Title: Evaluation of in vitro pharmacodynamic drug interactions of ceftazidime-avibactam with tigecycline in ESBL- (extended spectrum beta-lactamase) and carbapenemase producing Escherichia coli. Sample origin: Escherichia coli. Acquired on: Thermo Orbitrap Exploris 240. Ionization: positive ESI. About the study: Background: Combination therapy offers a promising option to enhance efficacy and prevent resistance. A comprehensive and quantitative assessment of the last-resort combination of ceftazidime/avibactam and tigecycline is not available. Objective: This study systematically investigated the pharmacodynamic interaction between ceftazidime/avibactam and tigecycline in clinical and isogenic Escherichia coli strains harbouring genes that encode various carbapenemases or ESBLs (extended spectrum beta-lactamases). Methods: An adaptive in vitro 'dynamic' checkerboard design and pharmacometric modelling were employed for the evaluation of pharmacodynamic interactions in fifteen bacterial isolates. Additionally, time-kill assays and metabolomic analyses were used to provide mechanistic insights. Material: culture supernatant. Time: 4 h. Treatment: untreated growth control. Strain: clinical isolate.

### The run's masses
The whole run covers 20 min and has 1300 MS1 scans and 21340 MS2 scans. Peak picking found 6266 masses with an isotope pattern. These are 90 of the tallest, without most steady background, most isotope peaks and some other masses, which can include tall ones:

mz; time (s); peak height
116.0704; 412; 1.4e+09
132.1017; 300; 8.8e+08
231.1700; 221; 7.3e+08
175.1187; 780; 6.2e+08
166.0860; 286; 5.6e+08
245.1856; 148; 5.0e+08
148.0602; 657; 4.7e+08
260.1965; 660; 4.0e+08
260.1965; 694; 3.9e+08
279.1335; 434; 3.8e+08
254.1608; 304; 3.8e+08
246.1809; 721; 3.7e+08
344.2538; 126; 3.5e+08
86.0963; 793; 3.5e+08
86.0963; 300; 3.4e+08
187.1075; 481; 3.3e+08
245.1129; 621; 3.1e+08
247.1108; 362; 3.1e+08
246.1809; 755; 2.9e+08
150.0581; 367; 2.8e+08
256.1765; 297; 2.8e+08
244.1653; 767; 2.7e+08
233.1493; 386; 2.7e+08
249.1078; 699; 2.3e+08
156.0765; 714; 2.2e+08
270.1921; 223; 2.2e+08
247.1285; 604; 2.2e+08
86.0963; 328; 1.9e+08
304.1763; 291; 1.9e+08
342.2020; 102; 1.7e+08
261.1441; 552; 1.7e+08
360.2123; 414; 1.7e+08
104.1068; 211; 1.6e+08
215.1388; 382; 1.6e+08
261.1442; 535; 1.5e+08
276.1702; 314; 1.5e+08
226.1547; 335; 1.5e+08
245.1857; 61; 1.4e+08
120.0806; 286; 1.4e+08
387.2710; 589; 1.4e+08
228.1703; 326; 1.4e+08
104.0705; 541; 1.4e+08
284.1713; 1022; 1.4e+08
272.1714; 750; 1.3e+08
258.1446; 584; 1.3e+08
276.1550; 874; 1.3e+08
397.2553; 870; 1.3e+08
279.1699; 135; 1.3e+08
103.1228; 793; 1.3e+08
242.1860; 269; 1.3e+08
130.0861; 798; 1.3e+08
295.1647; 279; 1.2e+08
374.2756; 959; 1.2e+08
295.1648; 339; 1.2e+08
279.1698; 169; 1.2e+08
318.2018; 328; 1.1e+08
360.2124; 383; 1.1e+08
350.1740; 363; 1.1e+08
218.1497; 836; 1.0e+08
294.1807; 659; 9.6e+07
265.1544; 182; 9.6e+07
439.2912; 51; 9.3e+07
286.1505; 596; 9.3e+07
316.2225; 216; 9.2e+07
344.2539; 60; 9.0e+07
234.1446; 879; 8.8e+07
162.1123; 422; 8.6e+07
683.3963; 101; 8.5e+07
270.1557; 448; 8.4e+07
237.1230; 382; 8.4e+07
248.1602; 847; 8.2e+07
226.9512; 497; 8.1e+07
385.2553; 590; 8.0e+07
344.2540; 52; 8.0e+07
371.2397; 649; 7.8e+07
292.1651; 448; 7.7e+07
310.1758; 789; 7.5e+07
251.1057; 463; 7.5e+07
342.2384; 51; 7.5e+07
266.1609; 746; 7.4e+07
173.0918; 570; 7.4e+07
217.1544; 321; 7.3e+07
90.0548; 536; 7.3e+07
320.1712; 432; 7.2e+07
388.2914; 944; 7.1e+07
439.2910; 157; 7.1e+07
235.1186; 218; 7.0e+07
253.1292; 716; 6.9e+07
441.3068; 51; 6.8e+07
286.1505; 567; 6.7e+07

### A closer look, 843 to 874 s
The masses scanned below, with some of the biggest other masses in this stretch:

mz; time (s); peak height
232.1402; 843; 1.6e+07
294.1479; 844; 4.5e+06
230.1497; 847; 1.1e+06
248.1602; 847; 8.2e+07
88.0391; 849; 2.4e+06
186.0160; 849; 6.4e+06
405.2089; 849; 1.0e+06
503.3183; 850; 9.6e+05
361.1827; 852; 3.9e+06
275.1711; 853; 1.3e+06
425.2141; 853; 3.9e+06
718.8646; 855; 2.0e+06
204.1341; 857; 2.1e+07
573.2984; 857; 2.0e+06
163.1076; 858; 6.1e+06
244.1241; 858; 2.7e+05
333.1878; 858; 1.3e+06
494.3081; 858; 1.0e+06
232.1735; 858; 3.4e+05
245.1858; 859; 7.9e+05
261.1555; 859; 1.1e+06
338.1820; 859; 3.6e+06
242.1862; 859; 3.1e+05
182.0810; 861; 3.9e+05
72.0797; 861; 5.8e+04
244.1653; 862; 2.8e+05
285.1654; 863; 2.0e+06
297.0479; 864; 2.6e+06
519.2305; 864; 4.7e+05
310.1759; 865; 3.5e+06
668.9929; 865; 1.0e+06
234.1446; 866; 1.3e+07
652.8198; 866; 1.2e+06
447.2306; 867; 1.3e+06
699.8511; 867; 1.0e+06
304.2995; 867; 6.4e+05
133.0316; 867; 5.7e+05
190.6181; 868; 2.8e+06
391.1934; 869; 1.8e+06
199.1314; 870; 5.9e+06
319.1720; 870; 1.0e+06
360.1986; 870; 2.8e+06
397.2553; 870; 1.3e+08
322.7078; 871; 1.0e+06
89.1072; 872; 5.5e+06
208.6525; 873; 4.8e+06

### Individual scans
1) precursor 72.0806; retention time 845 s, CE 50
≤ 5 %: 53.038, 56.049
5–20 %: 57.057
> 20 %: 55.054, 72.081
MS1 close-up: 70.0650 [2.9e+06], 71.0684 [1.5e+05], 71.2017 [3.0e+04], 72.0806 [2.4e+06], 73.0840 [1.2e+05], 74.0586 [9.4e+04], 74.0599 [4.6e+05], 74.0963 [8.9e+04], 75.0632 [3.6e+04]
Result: The ion is C4H10N+. Estimated probability 1.00.
Assigned peaks:
- 55.054 C4H7+
- 72.081 C4H10N+ precursor

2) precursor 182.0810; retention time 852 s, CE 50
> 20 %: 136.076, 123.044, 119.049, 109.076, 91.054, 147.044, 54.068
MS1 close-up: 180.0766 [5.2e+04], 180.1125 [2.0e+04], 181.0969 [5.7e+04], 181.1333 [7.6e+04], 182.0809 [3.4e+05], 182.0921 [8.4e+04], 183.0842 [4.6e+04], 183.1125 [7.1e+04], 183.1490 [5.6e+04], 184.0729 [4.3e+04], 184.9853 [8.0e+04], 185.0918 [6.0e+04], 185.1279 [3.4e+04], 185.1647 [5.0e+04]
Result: [M+H]+ of C9H11NO3; probably Tyrosine, NC(Cc1ccc(O)cc1)C(=O)O or a near isomer. Estimated probability 0.75.
Possible structures for C9H11NO3 [M+H]+ (probability):
- Tyrosine, NC(Cc1ccc(O)cc1)C(=O)O: 0.46
- none of these: 0.54
Assigned peaks:
- 91.054 C7H7+
- 119.049 C8H7O+
- 123.044 C7H7O2+
- 136.076 C8H10NO+
- 147.044 C9H7O2+

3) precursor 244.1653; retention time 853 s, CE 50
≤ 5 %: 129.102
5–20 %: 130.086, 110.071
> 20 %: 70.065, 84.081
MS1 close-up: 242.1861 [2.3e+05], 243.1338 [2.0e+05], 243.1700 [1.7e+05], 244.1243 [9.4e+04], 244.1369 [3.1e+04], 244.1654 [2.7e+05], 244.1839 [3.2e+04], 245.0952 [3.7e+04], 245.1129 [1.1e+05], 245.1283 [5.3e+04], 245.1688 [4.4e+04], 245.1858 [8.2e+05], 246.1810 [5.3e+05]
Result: [M+H]+ of C11H21N3O3; a weak lead is Lysylproline, NCCCCC(N)C(=O)N1CCCC1C(=O)O or something close to it. Estimated probability 0.50.
Possible structures for C11H21N3O3 [M+H]+ (probability):
- Lysylproline, NCCCCC(N)C(=O)N1CCCC1C(=O)O: 0.17
- prolyllysine, NCCCCC(NC(=O)C1CCCN1)C(=O)O: 0.14
- none of these: 0.69
Assigned peaks:
- 70.065 C4H8N+
- 84.081 C5H10N+
- 110.071 C5H8N3+
- 129.102 C6H13N2O+
- 130.086 C6H12NO2+

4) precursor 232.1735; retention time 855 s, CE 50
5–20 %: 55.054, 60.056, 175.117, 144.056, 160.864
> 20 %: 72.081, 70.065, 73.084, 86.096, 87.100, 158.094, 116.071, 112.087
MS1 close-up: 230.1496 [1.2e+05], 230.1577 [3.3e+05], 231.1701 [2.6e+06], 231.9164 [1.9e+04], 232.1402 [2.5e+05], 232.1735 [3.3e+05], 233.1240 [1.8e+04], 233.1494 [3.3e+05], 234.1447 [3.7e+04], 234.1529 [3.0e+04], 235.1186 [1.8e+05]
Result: [M+H]+ of C11H22N2O3; a weak lead is ValylIsoleucine, CCC(C)C(NC(=O)C(N)C(C)C)C(=O)O or something close to it. What was isolated is the M+1 isotope of that ion. Estimated probability 0.51.

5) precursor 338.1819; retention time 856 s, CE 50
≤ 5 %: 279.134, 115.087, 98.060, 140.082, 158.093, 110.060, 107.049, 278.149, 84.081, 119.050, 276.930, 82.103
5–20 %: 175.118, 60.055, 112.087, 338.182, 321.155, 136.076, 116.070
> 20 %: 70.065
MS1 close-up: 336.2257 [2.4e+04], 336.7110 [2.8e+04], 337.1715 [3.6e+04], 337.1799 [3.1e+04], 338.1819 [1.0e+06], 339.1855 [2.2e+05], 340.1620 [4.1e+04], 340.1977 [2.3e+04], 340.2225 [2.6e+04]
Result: [M+H]+ of C15H23N5O4; a weak lead is Arginyltyrosine, N=C(N)NCCCC(N)C(=O)NC(Cc1ccc(O)cc1)C(=O)O or something close to it. Estimated probability 0.51.
Possible structures for C15H23N5O4 [M+H]+ (probability):
- Arginyltyrosine, N=C(N)NCCCC(N)C(=O)NC(Cc1ccc(O)cc1)C(=O)O: 0.13
- Kyotorphin, N=C(N)NCCCC(NC(=O)C(N)Cc1ccc(O)cc1)C(=O)O: 0.10
- none of these: 0.77
Assigned peaks:
- 70.065 C4H8N+
- 112.087 C5H10N3+
- 116.070 C5H10NO2+
- 136.076 C8H10NO+
- 175.118 C6H15N4O2+
- 279.134 C14H19N2O4+
- 321.155 C15H21N4O4+
- 338.182 C15H24N5O4+ precursor

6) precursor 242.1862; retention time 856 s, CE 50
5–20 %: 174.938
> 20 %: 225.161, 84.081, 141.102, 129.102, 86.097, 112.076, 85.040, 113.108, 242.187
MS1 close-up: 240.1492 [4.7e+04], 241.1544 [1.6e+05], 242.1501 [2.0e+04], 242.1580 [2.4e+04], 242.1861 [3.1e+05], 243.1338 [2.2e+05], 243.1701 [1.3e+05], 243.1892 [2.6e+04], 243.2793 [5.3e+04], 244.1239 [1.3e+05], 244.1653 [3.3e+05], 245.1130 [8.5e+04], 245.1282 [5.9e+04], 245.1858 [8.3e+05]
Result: C12H24N3O2+; most likely C12H23N3O2 as [M+H]+. No structure assigned. Estimated probability 0.74.
Possible structures for C12H23N3O2 [M+H]+ (probability):
- 3-(4-aminobutyl)-6-(2-methylpropyl)piperazine-2,5-dione, CC(C)CC1NC(=O)C(CCCCN)NC1=O: 0.24
- 3-(4-aminobutyl)-6-[(2S)-butan-2-yl]piperazine-2,5-dione, CCC(C)C1NC(=O)C(CCCCN)NC1=O (in silico): 0.04
- none of these: 0.72
Assigned peaks:
- 84.081 C5H10N+
- 85.040 C3H5N2O+
- 86.097 C5H12N+
- 112.076 C6H10NO+
- 113.108 C6H13N2+
- 129.102 C6H13N2O+
- 141.102 C7H13N2O+
- 242.187 C12H24N3O2+ precursor

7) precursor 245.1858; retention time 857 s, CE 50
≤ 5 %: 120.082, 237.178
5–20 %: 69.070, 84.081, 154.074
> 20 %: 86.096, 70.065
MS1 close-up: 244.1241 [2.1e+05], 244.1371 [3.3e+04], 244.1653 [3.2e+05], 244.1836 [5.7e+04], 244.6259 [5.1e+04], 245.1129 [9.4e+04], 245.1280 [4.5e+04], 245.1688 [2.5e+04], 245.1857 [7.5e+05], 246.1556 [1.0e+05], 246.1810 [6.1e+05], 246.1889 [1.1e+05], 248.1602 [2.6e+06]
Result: [M+H]+ of C12H24N2O3; a weak lead is H-Leu-Ile-OH, CCC(C)C(NC(=O)C(N)CC(C)C)C(=O)O or something close to it. Estimated probability 0.57.
Assigned peaks:
- 69.070 C5H9+
- 70.065 C4H8N+
- 84.081 C5H10N+
- 86.096 C5H12N+
- 120.082 C8H10N+

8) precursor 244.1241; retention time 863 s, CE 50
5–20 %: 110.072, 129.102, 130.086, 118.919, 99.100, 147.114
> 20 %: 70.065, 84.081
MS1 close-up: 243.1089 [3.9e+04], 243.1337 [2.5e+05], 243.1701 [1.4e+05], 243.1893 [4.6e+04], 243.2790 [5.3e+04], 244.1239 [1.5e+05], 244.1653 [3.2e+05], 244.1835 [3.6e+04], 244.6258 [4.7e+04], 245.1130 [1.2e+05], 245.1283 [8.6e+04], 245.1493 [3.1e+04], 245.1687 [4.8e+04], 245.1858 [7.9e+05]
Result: By mass alone: 129.102 C6H13N2O+, 110.072 C5H8N3+. No formula scored well. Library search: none. The spectrum may be mixed.

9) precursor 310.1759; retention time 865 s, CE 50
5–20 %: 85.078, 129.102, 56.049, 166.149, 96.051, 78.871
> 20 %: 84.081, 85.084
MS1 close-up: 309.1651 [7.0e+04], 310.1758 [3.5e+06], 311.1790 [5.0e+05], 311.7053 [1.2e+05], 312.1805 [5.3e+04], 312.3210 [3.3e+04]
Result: [M+H]+ of C15H23N3O4; a weak lead is H-Lys-Tyr-OH, NCCCCC(N)C(=O)NC(Cc1ccc(O)cc1)C(=O)O or something close to it. Estimated probability 0.52.
Possible structures for C15H23N3O4 [M+H]+ (probability):
- H-Lys-Tyr-OH, NCCCCC(N)C(=O)NC(Cc1ccc(O)cc1)C(=O)O: 0.30
- tyrosyllysine, NCCCCC(NC(=O)C(N)Cc1ccc(O)cc1)C(=O)O: 0.07
- none of these: 0.63
Assigned peaks:
- 56.049 C3H6N+
- 84.081 C5H10N+
- 129.102 C6H13N2O+

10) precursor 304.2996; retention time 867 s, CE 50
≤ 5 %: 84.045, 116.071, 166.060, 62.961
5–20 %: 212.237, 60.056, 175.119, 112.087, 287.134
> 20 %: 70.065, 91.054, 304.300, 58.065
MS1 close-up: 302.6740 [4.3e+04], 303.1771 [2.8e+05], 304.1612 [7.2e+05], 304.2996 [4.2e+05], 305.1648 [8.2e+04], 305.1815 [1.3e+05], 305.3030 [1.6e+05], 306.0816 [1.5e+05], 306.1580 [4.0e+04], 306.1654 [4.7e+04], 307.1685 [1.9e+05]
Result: [M]+ of C21H38N; a weak lead is Benzododecinium, CCCCCCCCCCCC[N+](C)(C)Cc1ccccc1 or something close to it. A better scan would help confirm this. Estimated probability 0.56. The spectrum may be mixed.
Assigned peaks:
- 58.065 C3H8N+
- 70.065 C4H8N+
- 91.054 C7H7+
- 212.237 C14H30N+
- 304.300 C21H38N+ precursor

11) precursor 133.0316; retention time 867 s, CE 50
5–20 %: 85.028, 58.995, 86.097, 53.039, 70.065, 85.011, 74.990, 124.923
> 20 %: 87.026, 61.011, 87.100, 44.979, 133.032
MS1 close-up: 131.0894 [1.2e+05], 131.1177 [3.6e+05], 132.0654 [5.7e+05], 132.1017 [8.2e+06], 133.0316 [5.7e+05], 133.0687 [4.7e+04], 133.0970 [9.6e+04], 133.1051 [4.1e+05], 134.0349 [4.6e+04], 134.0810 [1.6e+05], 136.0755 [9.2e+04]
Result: Losses from the precursor: CH2O2 to 87.026, CH4S to 85.028. By mass alone: 85.028 C4H5O2+, 53.039 C4H5+. No formula scored well. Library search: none.

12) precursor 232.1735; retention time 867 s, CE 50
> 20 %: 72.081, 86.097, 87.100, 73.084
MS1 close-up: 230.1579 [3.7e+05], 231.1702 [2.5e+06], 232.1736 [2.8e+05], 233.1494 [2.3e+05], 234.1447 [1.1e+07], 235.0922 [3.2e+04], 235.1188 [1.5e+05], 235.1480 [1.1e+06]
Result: [M+H]+ of C11H22N2O3; a weak lead is ValylIsoleucine, CCC(C)C(NC(=O)C(N)C(C)C)C(=O)O or something close to it. What was isolated is the M+1 isotope of that ion. Estimated probability 0.51.

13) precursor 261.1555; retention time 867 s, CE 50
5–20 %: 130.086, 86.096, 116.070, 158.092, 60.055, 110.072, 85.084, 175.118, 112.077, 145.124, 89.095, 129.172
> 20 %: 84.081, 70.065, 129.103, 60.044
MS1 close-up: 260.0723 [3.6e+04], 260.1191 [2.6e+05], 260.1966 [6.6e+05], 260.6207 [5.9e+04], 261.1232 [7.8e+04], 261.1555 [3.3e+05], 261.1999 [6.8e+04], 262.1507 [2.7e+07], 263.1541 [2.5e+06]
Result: C10H21N4O4+; most likely C10H20N4O4 as [M+H]+. No structure assigned. Estimated probability 0.85.
Assigned peaks:
- 60.044 C2H6NO+
- 70.065 C4H8N+
- 84.081 C5H10N+
- 86.096 C5H12N+
- 110.072 C5H8N3+
- 116.070 C5H10NO2+
- 129.103 C6H13N2O+
- 130.086 C6H12NO2+
- 158.092 C6H12N3O2+
- 175.118 C6H15N4O2+

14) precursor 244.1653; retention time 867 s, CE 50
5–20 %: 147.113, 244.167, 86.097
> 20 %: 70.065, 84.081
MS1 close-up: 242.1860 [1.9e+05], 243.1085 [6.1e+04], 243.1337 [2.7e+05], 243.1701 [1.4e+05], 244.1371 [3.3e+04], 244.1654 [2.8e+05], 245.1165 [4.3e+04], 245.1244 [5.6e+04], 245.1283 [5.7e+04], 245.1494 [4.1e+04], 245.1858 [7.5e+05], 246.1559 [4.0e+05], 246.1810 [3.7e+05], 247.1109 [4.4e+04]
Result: Tentative composition C11H22N3O3+. Estimated probability 0.83.
Assigned peaks:
- 70.065 C4H8N+
- 84.081 C5H10N+
- 86.097 C5H12N+
- 147.113 C6H15N2O2+
- 244.167 C11H22N3O3+ precursor

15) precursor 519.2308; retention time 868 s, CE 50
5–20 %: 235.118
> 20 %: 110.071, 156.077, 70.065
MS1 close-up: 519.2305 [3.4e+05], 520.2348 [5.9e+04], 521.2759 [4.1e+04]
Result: The ion is C22H31N8O7+. A better scan would help confirm this. Estimated probability 0.98.
Assigned peaks:
- 70.065 C4H8N+
- 110.071 C5H8N3+
- 156.077 C6H10N3O2+
- 235.118 C11H15N4O2+

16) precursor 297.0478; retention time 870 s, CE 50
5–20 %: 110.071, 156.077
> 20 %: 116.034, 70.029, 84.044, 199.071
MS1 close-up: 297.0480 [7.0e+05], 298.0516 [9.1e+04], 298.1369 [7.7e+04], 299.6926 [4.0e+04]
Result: Tentative composition C8H14N2O8P+. Estimated probability 0.59.
Possible structures for C8H13N2O8P [M+H]+ (probability):
- O=C1CCC(C(=O)NC(COP(=O)(O)O)C(=O)O)N1 (in silico): 0.16
- none of these: 0.84
Assigned peaks:
- 70.029 C3H4NO+
- 84.044 C4H6NO+
- 116.034 C4H6NO3+
- 199.071 C8H11N2O4+

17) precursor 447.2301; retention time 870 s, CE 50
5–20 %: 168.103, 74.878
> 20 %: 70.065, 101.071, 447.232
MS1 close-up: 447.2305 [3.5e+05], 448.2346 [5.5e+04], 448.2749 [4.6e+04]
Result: C16H31N8O7+; most likely C16H30N8O7 as [M+H]+. No structure assigned. A better scan would help confirm this. Estimated probability 0.78.
Assigned peaks:
- 70.065 C4H8N+
- 101.071 C4H9N2O+
- 447.232 C16H31N8O7+ precursor

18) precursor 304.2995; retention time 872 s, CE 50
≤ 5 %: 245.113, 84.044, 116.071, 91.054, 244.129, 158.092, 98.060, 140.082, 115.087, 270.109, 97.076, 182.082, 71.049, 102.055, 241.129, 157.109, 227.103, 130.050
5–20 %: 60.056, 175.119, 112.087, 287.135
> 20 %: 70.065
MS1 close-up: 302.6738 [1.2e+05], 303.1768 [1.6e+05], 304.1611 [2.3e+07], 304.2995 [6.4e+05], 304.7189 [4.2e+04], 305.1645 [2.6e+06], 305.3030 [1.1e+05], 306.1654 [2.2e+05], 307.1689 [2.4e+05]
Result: [M]+ of C21H38N; a weak lead is Benzododecinium, CCCCCCCCCCCC[N+](C)(C)Cc1ccccc1 or something close to it. Estimated probability 0.68. The spectrum may be mixed.
Assigned peaks:
- 70.065 C4H8N+

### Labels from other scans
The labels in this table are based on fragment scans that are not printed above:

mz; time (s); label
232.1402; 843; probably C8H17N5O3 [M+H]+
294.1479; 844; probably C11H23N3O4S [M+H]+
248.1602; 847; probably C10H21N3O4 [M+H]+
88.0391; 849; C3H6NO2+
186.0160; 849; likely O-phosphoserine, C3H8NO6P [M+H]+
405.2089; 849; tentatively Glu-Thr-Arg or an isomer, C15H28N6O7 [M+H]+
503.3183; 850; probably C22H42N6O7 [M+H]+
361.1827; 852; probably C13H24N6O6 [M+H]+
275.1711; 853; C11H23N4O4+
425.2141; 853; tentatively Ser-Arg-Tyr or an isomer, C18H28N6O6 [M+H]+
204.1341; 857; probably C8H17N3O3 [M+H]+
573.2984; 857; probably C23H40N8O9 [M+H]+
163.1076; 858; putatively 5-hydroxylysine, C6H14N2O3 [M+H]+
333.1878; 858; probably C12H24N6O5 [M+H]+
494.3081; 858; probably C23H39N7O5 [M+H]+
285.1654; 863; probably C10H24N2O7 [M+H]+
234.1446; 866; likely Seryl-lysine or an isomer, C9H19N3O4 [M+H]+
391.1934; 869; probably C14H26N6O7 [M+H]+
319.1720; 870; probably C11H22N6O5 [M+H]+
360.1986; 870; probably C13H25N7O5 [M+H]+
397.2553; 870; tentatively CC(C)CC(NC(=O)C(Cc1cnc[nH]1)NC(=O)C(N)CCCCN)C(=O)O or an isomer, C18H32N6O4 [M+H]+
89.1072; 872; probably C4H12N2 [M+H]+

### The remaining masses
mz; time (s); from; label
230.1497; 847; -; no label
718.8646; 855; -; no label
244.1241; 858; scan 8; no label
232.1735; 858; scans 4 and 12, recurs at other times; perhaps an isotope peak of C11H23N2O3+ (perhaps background, or a peak's tail)
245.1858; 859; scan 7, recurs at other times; tentatively H-Leu-Ile-OH or an isomer, C12H24N2O3 [M+H]+ (perhaps background, or a peak's tail)
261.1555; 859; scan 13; probably C10H20N4O4 [M+H]+
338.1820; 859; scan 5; tentatively Arginyltyrosine or an isomer, C15H23N5O4 [M+H]+
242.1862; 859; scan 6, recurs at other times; probably C12H23N3O2 [M+H]+ (perhaps background, or a peak's tail)
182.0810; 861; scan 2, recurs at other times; likely Tyrosine or an isomer, C9H11NO3 [M+H]+ (perhaps background, or a peak's tail)
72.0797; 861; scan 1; C4H10N+
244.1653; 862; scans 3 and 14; tentatively Lysylproline or an isomer, C11H21N3O3 [M+H]+
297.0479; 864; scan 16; tentatively C8H14N2O8P+
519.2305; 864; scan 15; probably C22H31N8O7+
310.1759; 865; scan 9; tentatively H-Lys-Tyr-OH or an isomer, C15H23N3O4 [M+H]+
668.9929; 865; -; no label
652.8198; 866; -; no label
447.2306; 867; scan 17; probably C16H30N8O7 [M+H]+
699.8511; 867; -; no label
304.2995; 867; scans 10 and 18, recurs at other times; tentatively Benzododecinium or an isomer, C21H38N [M]+ (the spectrum may be mixed), usually a lab contaminant (perhaps background, or a peak's tail)
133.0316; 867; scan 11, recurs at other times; no label (perhaps background, or a peak's tail)
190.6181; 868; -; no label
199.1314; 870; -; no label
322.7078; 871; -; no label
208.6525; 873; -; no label